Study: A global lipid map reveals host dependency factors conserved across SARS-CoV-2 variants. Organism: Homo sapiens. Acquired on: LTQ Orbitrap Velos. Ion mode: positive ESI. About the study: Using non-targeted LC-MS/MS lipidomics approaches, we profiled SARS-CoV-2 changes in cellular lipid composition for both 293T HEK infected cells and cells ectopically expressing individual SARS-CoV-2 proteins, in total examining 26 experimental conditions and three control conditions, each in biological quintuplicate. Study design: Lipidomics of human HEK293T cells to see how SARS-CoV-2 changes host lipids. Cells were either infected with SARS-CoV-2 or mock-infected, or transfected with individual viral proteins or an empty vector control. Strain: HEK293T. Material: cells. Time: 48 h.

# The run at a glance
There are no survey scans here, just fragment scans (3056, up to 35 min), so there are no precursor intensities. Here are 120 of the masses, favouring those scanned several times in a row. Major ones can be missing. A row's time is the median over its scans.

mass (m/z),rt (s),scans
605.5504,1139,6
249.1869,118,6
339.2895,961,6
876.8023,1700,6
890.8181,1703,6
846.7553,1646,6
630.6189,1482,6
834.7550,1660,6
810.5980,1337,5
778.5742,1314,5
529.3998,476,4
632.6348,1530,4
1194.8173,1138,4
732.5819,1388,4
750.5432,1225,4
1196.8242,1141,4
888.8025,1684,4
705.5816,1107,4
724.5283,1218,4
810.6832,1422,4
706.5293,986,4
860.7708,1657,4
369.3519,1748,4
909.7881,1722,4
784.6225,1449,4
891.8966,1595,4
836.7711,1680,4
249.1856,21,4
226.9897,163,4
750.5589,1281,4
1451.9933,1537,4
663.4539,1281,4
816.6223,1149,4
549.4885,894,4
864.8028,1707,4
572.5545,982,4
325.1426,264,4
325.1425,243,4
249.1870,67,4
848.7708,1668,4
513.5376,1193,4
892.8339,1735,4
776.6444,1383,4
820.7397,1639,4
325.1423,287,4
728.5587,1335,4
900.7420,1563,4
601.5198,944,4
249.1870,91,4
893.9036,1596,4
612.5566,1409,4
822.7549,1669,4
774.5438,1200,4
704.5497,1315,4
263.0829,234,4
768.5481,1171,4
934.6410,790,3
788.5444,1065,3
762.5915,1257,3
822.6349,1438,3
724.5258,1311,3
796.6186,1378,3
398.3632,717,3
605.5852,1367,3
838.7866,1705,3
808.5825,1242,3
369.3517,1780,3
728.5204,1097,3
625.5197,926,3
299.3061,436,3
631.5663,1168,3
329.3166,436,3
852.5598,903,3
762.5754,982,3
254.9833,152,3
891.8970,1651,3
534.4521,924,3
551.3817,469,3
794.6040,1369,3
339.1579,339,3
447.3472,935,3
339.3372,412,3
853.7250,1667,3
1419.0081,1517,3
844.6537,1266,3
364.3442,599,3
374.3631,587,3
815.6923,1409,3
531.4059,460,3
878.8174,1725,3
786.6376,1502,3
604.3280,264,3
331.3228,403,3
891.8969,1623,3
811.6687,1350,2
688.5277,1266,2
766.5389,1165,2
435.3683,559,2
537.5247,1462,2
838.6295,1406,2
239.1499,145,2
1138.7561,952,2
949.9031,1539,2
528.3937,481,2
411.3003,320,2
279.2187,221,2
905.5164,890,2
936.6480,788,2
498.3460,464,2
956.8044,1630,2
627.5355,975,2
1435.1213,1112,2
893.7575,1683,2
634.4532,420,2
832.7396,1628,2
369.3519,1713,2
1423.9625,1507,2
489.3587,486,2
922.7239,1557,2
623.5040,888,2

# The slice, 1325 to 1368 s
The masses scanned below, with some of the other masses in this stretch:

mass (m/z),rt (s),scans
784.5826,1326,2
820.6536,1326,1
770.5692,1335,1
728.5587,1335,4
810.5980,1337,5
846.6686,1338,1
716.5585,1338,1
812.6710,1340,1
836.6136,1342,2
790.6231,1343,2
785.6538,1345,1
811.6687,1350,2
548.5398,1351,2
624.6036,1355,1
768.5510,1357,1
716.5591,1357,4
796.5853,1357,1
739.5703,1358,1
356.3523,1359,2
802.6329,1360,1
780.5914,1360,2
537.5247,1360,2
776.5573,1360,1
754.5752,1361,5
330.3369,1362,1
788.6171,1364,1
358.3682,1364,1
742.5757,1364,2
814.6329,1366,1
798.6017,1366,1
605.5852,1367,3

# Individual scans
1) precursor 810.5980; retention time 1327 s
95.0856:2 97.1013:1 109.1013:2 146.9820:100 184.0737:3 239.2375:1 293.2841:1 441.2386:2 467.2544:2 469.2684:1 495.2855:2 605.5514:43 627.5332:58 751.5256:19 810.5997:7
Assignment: Ion formula C44H86NNaO8P+; adduct and structure open. This scan alone may not settle the call.
Annotated peaks:
  m/z 146.9820 C2H5NaO4P+
  m/z 605.5514 C39H73O4+
  m/z 751.5256 C41H77NaO8P+ loss of C3H9N
  m/z 810.5997 C44H86NNaO8P+ precursor

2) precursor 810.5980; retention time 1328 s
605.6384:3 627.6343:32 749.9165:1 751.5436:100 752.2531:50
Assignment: Ion formula C44H86NNaO8P+; adduct and structure open. This scan alone may not settle the call.

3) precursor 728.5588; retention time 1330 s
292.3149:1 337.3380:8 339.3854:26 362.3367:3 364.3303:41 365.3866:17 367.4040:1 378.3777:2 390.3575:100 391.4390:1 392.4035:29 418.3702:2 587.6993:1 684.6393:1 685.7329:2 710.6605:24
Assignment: A weak lead: PE 36:1, C41H80NO8P, [M+H-H2O]+. This scan alone may not settle the call.
Annotated peaks:
  m/z 390.3575 C22H48NO4+

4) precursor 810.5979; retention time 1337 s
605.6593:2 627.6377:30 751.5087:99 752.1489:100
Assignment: Best ion formula, uncertain: C44H86NNaO8P+. This scan alone may not settle the call.

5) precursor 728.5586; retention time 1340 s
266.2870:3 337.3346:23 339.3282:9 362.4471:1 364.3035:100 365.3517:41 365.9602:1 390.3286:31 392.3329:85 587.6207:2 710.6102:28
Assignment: Best ion formula, uncertain: C41H79NO7P+. This scan alone may not settle the call.

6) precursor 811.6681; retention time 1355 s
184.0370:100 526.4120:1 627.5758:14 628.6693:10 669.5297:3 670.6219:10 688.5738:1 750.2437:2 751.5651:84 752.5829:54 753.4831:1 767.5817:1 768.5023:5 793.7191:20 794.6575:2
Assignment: Best ion formula, uncertain: C47H92N2O6P+. This scan alone may not settle the call.

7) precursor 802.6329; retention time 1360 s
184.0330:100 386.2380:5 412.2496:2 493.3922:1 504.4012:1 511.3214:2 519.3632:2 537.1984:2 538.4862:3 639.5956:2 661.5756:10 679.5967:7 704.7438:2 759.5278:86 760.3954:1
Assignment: Best ion formula, uncertain: C45H89NO8P+.

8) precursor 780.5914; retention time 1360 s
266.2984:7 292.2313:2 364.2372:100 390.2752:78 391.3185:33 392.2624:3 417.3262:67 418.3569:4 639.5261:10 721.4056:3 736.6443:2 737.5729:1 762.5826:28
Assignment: Best ion formula, uncertain: C45H83NO7P+. This scan alone may not settle the call.

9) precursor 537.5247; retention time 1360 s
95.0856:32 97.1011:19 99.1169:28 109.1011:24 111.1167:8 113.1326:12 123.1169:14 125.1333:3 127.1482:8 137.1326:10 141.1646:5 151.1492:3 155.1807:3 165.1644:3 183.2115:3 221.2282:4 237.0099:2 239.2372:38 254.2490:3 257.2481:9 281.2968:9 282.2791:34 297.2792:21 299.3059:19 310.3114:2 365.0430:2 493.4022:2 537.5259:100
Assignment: Low-mass fragments fit 165.1644 C12H21+, 137.1326 C10H17+, 127.1482 C9H19+, 123.1169 C9H15+, 113.1326 C8H17+, 111.1167 C8H15+, 109.1011 C8H13+, 99.1169 C7H15+, 97.1011 C7H13+, 95.0856 C7H11+.

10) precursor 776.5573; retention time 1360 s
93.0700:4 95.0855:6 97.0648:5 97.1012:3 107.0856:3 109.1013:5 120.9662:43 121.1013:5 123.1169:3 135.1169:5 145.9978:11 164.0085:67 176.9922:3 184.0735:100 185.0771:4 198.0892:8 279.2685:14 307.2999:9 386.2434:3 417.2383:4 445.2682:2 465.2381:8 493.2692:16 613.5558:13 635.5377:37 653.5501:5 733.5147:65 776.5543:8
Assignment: Best ion formula, uncertain: C43H80NNaO7P+.
Annotated peaks:
  m/z 93.0700 C7H9+
  m/z 95.0855 C7H11+
  m/z 97.0648 C6H9O+
  m/z 109.1013 C8H13+
  m/z 121.1013 C9H13+
  m/z 135.1169 C10H15+
  m/z 145.9978 C2H6NNaO3P+
  m/z 164.0085 C2H8NNaO4P+
  m/z 279.2685 C19H35O+
  m/z 307.2999 C21H39O+
  m/z 465.2381 C23H39NaO6P+
  m/z 493.2692 C25H43NaO6P+
  m/z 613.5558 C41H73O3+
  m/z 635.5377 C41H72NaO3+
  m/z 733.5147 C41H75NaO7P+ loss of C2H5N
  m/z 776.5543 C43H80NNaO7P+ precursor

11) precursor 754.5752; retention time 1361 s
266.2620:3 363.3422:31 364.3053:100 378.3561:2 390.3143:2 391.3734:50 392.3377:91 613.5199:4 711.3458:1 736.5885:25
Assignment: Best ion formula, uncertain: C43H81NO7P+.

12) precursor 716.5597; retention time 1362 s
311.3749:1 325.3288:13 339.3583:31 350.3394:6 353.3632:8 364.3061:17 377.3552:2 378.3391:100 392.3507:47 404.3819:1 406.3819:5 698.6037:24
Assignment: Ion formula C40H79NO7P+; adduct and structure open. This scan alone may not settle the call.

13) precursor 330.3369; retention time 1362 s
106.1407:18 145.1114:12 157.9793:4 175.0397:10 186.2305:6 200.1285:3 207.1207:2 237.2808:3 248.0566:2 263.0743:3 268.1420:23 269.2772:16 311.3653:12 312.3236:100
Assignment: Best ion formula, uncertain: C20H44NO2+.

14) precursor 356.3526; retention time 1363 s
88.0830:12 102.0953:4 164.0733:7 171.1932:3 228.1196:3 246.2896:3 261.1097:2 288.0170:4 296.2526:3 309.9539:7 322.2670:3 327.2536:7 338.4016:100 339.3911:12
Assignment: Best ion formula, uncertain: C22H46NO2+. Some main peaks are unassigned, so the spectrum may be mixed.

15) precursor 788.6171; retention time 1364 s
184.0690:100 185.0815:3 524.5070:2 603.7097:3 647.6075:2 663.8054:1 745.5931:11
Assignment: Ion formula C44H87NO8P+; adduct and structure open.

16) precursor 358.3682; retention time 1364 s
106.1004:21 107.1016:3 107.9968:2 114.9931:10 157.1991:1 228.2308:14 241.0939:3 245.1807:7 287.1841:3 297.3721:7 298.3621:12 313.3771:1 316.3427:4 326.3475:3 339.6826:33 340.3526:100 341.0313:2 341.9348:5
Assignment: Best ion formula, uncertain: C22H48NO2+.

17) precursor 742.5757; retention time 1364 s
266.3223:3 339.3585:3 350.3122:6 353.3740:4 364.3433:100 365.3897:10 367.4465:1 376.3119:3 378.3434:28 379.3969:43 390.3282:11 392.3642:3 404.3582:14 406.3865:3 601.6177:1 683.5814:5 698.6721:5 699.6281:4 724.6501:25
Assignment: Best ion formula, uncertain: C42H81NO7P+. This scan alone may not settle the call. Some main peaks are unassigned, so the spectrum may be mixed.

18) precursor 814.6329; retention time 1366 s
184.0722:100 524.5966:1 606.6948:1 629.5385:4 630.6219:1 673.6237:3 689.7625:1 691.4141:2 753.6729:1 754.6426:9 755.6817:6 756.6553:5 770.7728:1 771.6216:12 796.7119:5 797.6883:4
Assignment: Fragments are those of a phosphatidylcholine. Mass fits PC 38:2, C46H88NO8P, as [M+H]+.

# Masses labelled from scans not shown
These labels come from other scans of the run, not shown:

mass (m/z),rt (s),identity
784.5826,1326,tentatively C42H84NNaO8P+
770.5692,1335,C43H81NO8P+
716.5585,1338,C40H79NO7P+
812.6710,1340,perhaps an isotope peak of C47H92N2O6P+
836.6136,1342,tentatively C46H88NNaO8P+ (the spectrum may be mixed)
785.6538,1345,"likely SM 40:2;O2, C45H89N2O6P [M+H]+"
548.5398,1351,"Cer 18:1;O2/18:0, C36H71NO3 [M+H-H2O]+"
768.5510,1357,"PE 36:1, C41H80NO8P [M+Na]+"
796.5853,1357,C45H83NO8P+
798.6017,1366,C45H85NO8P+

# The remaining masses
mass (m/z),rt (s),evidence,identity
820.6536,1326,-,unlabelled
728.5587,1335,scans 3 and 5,"tentatively PE 36:1, C41H80NO8P [M+H-H2O]+"
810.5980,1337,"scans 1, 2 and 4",probably C44H86NNaO8P+
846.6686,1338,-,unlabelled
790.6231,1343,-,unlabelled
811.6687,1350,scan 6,tentatively C47H92N2O6P+
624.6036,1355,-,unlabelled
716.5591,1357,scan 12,probably C40H79NO7P+
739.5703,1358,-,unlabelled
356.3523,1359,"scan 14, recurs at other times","tentatively C22H46NO2+ (the spectrum may be mixed) (perhaps background, or a peak's tail)"
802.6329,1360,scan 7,tentatively C45H89NO8P+
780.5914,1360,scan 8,tentatively C45H83NO7P+
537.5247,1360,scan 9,unlabelled
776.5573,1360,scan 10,tentatively C43H80NNaO7P+
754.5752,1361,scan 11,tentatively C43H81NO7P+
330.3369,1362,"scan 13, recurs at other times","tentatively C20H44NO2+ (perhaps background, or a peak's tail)"
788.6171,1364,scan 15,probably C44H87NO8P+
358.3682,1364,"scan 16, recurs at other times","tentatively C22H48NO2+ (perhaps background, or a peak's tail)"
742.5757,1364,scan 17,tentatively C42H81NO7P+ (the spectrum may be mixed)
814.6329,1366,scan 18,"PC 38:2, C46H88NO8P [M+H]+"
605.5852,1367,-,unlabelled